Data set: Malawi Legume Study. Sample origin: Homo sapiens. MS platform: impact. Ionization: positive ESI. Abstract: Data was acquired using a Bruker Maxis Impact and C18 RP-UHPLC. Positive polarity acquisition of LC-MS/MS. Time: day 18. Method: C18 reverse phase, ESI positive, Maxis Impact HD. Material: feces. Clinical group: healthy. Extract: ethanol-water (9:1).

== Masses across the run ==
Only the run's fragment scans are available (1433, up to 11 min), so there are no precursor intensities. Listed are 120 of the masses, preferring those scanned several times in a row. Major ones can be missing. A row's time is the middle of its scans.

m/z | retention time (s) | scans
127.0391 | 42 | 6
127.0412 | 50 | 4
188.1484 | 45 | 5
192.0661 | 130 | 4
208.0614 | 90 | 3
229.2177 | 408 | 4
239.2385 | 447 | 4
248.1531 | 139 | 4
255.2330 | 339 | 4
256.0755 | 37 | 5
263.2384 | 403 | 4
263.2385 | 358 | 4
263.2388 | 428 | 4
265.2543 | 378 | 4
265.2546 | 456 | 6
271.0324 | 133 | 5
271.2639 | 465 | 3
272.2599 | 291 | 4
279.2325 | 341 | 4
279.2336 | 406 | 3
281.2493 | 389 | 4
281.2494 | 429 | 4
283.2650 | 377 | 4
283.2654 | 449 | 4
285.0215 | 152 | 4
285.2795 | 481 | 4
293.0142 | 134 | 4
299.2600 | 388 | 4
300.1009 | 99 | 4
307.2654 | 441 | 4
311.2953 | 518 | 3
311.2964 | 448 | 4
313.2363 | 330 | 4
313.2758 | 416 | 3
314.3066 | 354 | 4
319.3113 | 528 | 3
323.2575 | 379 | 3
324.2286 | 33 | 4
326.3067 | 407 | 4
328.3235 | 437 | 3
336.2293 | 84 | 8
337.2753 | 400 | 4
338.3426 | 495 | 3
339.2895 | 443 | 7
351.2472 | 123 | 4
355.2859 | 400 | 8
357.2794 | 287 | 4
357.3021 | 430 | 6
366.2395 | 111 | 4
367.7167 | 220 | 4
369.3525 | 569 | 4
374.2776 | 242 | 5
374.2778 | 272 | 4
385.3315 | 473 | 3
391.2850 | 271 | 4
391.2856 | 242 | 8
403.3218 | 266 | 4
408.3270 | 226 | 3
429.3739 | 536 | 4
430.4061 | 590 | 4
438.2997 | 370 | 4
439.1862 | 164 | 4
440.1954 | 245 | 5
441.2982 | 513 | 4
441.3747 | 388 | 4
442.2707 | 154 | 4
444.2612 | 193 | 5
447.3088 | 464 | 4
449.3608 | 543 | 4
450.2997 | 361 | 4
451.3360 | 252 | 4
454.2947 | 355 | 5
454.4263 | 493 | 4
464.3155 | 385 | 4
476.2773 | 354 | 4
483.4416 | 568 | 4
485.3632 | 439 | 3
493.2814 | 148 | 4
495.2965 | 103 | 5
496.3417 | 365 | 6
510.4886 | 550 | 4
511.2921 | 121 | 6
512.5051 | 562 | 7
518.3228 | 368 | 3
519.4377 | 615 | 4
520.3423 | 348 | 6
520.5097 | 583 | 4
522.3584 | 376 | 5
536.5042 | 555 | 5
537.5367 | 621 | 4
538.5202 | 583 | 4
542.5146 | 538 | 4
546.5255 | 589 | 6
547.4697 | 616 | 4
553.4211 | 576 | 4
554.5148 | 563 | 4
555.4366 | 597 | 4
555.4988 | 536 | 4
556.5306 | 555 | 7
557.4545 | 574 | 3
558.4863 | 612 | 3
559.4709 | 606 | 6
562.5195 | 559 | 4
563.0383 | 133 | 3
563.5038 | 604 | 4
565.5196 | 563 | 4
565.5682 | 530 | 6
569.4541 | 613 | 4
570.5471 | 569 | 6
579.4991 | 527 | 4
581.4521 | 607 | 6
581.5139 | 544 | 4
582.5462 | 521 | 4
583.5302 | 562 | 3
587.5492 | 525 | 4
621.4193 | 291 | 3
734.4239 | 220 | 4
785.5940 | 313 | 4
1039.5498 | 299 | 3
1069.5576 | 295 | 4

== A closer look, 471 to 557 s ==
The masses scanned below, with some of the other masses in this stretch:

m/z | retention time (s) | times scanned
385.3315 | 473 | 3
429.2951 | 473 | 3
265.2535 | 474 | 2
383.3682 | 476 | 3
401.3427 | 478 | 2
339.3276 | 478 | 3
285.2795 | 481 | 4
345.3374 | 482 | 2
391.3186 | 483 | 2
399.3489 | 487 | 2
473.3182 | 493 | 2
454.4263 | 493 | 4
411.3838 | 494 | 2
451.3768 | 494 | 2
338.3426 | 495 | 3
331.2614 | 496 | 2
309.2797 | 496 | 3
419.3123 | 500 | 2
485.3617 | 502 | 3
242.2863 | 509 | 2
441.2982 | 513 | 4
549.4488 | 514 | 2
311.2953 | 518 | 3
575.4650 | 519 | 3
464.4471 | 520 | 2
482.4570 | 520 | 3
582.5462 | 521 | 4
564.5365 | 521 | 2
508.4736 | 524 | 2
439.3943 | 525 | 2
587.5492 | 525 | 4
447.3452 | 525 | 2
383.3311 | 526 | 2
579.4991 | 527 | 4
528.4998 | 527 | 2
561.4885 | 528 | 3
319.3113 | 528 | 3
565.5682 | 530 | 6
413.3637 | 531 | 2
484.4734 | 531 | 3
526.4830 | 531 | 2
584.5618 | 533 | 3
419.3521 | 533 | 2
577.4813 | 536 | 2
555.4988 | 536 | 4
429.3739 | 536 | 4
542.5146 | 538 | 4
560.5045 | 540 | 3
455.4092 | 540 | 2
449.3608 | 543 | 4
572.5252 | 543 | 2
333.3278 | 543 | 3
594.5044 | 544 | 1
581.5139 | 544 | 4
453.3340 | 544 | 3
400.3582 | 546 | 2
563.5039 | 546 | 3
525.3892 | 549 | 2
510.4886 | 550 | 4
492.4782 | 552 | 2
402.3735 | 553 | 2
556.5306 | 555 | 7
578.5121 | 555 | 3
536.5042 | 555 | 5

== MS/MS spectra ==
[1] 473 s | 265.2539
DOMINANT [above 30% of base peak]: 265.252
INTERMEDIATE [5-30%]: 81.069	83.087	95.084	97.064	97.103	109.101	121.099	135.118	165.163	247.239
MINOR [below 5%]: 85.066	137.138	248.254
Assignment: Assigned product ions: 135.118 C10H15+, 83.087 C6H11+. Ion formula C18H33O+; adduct and structure open. Possibly formed in the source.

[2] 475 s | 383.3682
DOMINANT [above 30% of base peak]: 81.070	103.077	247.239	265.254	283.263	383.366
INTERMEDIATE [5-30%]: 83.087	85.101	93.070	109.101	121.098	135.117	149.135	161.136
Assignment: Tentative composition C28H47+. A better scan would help confirm this. Some main peaks are unassigned, so the spectrum may be mixed.

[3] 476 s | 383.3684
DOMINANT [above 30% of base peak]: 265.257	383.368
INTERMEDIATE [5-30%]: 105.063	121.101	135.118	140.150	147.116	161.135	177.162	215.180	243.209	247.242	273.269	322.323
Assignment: Tentative composition C28H47+. A better scan would help confirm this.

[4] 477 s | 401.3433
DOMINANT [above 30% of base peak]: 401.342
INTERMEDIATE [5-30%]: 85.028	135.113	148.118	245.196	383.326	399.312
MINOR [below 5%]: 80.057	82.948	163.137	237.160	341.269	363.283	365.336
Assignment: Tentative composition C27H45O2+. A better scan would help confirm this.

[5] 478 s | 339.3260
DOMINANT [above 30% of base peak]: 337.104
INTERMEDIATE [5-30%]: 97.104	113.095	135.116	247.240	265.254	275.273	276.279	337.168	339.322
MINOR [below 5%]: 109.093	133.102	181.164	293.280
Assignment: Assigned ions: 275.273 C20H35+, 265.254 C18H33O+, 135.116 C10H15+, 113.095 C7H13O+. Tentative composition C22H43O2+. Some main peaks are unassigned, so the spectrum may be mixed.

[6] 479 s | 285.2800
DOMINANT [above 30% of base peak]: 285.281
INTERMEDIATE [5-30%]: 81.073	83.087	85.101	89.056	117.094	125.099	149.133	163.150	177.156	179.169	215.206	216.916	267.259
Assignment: Peaks explained: 149.133 C11H17+, 85.101 C6H13+, 83.087 C6H11+. Likely formula C18H36O2 ([M+H]+, ion C18H37O2+).

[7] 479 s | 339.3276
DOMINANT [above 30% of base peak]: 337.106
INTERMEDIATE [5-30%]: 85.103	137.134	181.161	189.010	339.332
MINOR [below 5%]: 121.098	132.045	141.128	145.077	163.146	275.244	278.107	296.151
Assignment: Tentative composition C22H43O2+. A better scan would help confirm this. Some main peaks are unassigned, so the spectrum may be mixed.

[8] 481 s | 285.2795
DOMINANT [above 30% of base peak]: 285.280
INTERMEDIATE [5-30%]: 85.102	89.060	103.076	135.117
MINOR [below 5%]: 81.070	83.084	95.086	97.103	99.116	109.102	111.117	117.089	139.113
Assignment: Fragments: 135.117 C10H15+, 103.076 C5H11O2+, 85.102 C6H13+. Probably FA 18:0, C18H36O2, as [M+H]+.

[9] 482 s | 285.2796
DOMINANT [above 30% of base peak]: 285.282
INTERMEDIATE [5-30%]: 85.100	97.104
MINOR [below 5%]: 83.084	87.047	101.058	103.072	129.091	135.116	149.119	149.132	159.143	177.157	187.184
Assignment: Assigned product ions: 149.132 C11H17+, 135.116 C10H15+, 83.084 C6H11+. Tentative composition C18H37O2+.

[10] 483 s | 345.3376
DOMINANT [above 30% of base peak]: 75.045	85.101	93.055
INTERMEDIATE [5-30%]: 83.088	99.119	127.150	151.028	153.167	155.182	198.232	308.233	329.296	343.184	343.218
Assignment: Probably MG O-18:0, C21H44O3, as [M+H]+. A better scan would help confirm this.

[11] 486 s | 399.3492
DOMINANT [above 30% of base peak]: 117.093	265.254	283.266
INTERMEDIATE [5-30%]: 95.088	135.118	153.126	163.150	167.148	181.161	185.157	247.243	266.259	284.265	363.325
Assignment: Tentative composition C24H47O4+. A better scan would help confirm this.

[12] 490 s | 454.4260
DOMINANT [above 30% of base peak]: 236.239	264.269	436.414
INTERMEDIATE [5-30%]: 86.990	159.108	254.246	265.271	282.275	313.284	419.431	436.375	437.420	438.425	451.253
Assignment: Peaks explained: 436.414 C28H54NO2+, 264.269 C18H34N+, 254.246 C16H32NO+, 236.239 C16H30N+. Tentatively the lipid Cer 28:1;O2 (C28H55NO3, [M+H]+).

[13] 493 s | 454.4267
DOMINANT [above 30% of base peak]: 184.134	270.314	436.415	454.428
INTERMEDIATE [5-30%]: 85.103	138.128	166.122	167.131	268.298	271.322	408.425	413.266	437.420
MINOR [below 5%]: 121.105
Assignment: Fragments: 436.415 C28H54NO2+, 270.314 C18H40N+, 184.134 C10H18NO2+. [M+H]+ of C28H55NO3; a weak lead is 10-(octadecylamino)-10-oxodecanoic acid, CCCCCCCCCCCCCCCCCCNC(=O)CCCCCCCCC(=O)O or something close to it.

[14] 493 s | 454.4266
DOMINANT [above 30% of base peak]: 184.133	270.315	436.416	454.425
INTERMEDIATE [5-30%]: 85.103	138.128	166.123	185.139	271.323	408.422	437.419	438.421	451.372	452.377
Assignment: Fragments: 436.416 C28H54NO2+, 270.315 C18H40N+, 184.133 C10H18NO2+. [M+H]+ of C28H55NO3; a weak lead is 10-(octadecylamino)-10-oxodecanoic acid, CCCCCCCCCCCCCCCCCCNC(=O)CCCCCCCCC(=O)O or something close to it. Class: Fatty Acyls.

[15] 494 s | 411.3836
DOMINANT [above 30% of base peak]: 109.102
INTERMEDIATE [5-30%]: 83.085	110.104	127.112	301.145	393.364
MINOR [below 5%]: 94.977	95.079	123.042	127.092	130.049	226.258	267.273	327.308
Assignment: Likely formula C26H50O3 ([M+H]+, ion C26H51O3+). A better scan would help confirm this.

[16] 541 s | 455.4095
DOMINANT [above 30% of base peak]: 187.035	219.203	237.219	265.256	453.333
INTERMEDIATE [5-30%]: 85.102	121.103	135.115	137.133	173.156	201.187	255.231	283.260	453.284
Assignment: Ion formula C28H55O4+; adduct and structure open. A better scan would help confirm this. Some main peaks are unassigned, so the spectrum may be mixed.

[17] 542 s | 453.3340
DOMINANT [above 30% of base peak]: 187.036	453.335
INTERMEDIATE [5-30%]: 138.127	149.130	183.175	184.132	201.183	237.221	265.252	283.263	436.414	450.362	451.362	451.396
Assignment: Tentative composition C30H45O3+. A better scan would help confirm this.

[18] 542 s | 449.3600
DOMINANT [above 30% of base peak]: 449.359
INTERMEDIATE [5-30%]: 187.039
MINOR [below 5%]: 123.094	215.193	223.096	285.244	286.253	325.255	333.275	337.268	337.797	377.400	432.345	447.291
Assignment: Tentative composition C26H50NaO4+. This ion alone may not settle the call.

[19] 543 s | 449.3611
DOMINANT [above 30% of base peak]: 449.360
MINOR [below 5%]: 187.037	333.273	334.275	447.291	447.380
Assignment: Tentative composition C26H50NaO4+. This ion alone may not settle the call.

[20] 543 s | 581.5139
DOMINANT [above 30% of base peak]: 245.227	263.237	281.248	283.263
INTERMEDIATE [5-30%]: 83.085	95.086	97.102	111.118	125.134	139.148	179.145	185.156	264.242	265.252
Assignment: Fragment formulas: 281.248 C18H33O2+, 263.237 C18H31O+. [M+H]+ of C36H68O5; a weak lead is 12-[(Z,12R)-12-hydroxyoctadec-9-enoyl]oxyoctadecanoic acid, CCCCCCC(O)CC=CCCCCCCCC(=O)OC(CCCCCC)CCCCCCCCCCC(=O)O or something close to it. Class: Fatty Acyls.
Structure candidates for C36H68O5 [M+H]+, most likely first:
  24% 12-[(Z,12R)-12-hydroxyoctadec-9-enoyl]oxyoctadecanoic acid, CCCCCCC(O)CC=CCCCCCCCC(=O)OC(CCCCCC)CCCCCCCCCCC(=O)O
  76% none of these

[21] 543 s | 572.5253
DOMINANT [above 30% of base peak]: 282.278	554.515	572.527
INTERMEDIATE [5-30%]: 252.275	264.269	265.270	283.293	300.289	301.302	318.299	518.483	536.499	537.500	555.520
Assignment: Fragment formulas: 554.515 C34H68NO4+, 282.278 C18H36NO+, 264.269 C18H34N+. Tentative composition C34H70NO5+.

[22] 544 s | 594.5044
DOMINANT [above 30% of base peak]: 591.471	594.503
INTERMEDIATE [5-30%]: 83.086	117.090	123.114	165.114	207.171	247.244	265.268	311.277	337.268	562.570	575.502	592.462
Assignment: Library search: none. Formula: undetermined. Small ions: 83.086 C6H11+.

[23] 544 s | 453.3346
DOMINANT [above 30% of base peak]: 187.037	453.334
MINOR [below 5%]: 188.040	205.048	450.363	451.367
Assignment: Tentative composition C28H46NaO3+.
Structure candidates for C28H46O3 [M+Na]+, most likely first:
  11% Cc1c(O)cc2c(c1C=O)OC(C)(CCCC(C)CCCC(C)CCCC(C)C)CC2
  10% Cc1cc(O)c(C=O)c2c1OC(C)(CCCC(C)CCCC(C)CCCC(C)C)CC2
  6% CC(=O)c1c(O)ccc2c1OC(C)(CCCC(C)CCCC(C)CCCC(C)C)CC2
  4% CC(=O)c1cc2c(cc1O)OC(C)(CCCC(C)CCCC(C)CCCC(C)C)CC2
  69% none of these

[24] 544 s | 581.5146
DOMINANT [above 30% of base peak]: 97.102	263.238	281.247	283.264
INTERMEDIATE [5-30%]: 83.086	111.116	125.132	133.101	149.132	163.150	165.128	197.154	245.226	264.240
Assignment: Peaks explained: 283.264 C18H35O2+, 281.247 C18H33O2+, 263.238 C18H31O+. [M+H]+ of C36H68O5; a weak lead is 12-[(Z,12R)-12-hydroxyoctadec-9-enoyl]oxyoctadecanoic acid, CCCCCCC(O)CC=CCCCCCCCC(=O)OC(CCCCCC)CCCCCCCCCCC(=O)O or something close to it. Class: Fatty Acyls.
Structure candidates for C36H68O5 [M+H]+, most likely first:
  24% 12-[(Z,12R)-12-hydroxyoctadec-9-enoyl]oxyoctadecanoic acid, CCCCCCC(O)CC=CCCCCCCCC(=O)OC(CCCCCC)CCCCCCCCCCC(=O)O
  76% none of these

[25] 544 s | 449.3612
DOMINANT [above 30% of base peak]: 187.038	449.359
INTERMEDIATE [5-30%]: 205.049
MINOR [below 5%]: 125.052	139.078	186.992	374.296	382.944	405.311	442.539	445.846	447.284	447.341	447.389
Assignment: Tentative composition C26H50NaO4+. This ion alone may not settle the call.

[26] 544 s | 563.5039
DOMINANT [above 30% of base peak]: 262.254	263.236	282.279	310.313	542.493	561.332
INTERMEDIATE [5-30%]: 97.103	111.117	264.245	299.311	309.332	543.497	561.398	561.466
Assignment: Tentative composition C36H67O4+. A better scan would help confirm this. Some main peaks are unassigned, so the spectrum may be mixed.

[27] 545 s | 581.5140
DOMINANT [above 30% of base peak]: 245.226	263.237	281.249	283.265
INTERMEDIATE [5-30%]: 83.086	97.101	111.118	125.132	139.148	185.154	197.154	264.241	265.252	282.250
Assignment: Assigned ions: 283.265 C18H35O2+, 281.249 C18H33O2+, 263.237 C18H31O+. [M+H]+ of C36H68O5; a weak lead is 12-[(Z,12R)-12-hydroxyoctadec-9-enoyl]oxyoctadecanoic acid, CCCCCCC(O)CC=CCCCCCCCC(=O)OC(CCCCCC)CCCCCCCCCCC(=O)O or something close to it. Class: Fatty Acyls.
Structure candidates for C36H68O5 [M+H]+, most likely first:
  24% 12-[(Z,12R)-12-hydroxyoctadec-9-enoyl]oxyoctadecanoic acid, CCCCCCC(O)CC=CCCCCCCCC(=O)OC(CCCCCC)CCCCCCCCCCC(=O)O
  76% none of these

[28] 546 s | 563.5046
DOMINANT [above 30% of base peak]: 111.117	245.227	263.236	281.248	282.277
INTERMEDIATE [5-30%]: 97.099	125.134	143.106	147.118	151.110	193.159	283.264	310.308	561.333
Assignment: Peaks explained: 281.248 C18H33O2+, 263.236 C18H31O+. Tentative composition C36H67O4+. Class: Fatty Acyls.

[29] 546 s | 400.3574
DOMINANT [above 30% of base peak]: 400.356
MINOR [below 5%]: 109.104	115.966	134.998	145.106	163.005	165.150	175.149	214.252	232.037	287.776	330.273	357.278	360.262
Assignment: Tentative composition C27H46NO+. This ion alone may not settle the call.

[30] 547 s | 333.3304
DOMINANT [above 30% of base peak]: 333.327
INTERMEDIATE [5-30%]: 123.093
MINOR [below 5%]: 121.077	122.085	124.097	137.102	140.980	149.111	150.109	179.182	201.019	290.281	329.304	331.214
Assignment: Ion formula C22H41N2+; adduct and structure open. A better scan would help confirm this.

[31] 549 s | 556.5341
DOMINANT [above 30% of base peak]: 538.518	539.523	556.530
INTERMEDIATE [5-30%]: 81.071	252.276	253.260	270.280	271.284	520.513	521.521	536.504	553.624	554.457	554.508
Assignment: Ion formula C34H70NO4+; adduct and structure open. A better scan would help confirm this.

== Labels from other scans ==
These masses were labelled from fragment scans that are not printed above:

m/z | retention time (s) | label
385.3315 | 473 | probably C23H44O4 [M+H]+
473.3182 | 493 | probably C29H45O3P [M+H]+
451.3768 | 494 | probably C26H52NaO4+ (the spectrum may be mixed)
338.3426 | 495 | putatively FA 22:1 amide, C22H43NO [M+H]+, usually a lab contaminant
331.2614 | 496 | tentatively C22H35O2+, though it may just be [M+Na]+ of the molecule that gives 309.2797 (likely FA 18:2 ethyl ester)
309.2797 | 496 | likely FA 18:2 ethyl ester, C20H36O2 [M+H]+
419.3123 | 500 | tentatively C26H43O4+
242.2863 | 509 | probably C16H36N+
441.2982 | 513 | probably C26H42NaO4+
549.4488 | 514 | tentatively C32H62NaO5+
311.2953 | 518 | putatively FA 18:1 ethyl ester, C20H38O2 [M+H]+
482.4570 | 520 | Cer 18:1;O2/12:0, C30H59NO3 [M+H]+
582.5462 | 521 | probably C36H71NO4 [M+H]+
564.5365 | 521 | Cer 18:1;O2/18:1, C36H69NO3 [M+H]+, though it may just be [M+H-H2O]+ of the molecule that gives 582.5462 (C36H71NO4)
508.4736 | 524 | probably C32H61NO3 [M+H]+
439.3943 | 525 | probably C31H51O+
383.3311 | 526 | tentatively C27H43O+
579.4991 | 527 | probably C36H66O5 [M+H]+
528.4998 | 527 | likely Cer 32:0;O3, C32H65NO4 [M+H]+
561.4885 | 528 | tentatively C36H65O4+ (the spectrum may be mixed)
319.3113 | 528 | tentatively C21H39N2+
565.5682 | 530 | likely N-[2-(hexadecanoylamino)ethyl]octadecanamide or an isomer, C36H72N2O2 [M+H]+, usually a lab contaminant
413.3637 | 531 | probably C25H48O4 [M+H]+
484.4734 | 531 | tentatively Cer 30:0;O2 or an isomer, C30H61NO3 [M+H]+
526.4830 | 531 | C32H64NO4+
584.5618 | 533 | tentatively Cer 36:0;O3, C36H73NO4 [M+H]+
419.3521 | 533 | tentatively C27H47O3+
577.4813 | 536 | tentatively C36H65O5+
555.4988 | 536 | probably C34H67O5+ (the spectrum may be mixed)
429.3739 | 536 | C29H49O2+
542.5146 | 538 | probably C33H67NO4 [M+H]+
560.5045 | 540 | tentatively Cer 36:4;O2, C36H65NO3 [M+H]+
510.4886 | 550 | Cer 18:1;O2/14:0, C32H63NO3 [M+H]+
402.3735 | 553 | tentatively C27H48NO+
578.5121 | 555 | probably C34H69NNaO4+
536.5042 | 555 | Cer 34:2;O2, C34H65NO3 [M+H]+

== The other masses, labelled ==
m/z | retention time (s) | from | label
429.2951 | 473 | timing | probably [M+2Na-H]+ of the molecule that gives 385.3315 (C23H44O4)
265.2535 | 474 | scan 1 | probably C18H33O+
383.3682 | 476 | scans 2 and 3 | tentatively C28H47+ (the spectrum may be mixed)
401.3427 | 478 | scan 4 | tentatively C27H45O2+
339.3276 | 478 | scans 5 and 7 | tentatively C22H43O2+ (the spectrum may be mixed)
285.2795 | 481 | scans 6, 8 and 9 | likely FA 18:0, C18H36O2 [M+H]+
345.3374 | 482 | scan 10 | likely MG O-18:0, C21H44O3 [M+H]+
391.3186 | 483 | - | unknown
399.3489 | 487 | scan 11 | tentatively C24H47O4+
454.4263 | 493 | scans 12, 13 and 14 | tentatively Cer 28:1;O2, C28H55NO3 [M+H]+
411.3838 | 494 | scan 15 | probably C26H50O3 [M+H]+
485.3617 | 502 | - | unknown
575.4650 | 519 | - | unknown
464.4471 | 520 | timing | probably [M+H-H2O]+ of the molecule that gives 482.4570 (Cer 18:1;O2/12:0)
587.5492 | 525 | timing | probably [M+Na]+ of the molecule that gives 565.5682 (likely N-[2-(hexadecanoylamino)ethyl]octadecanamide or an isomer), usually a lab contaminant
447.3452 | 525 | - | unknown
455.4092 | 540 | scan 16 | probably C28H55O4+ (the spectrum may be mixed)
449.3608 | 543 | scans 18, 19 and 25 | tentatively C26H50NaO4+
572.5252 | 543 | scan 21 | tentatively C34H70NO5+
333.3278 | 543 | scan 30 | probably C22H41N2+
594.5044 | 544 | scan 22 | unknown
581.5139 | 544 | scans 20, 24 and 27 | tentatively 12-[(Z,12R)-12-hydroxyoctadec-9-enoyl]oxyoctadecanoic acid or an isomer, C36H68O5 [M+H]+
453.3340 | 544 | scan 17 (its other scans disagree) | tentatively C30H45O3+
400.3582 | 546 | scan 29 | tentatively C27H46NO+
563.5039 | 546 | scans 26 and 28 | tentatively C36H67O4+ (the spectrum may be mixed)
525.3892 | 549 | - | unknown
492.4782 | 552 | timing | probably [M+H-H2O]+ of the molecule that gives 510.4886 (Cer 18:1;O2/14:0)
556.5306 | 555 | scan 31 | probably C34H70NO4+

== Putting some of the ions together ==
- At 473 s, 2 masses probably come from one molecule, C23H44O4: 385.3315 [M+H]+ and 429.2951 [M+2Na-H]+.
- At 520 s, 2 masses probably come from one molecule, Cer 18:1;O2/12:0 (C30H59NO3): 482.4570 [M+H]+ and 464.4471 [M+H-H2O]+.
- At 530 s, 2 masses probably come from one molecule, likely N-[2-(hexadecanoylamino)ethyl]octadecanamide or an isomer (C36H72N2O2), usually a lab contaminant: 565.5682 [M+H]+ and 587.5492 [M+Na]+.
- At 550 s, 2 masses probably come from one molecule, Cer 18:1;O2/14:0 (C32H63NO3): 510.4886 [M+H]+ and 492.4782 [M+H-H2O]+.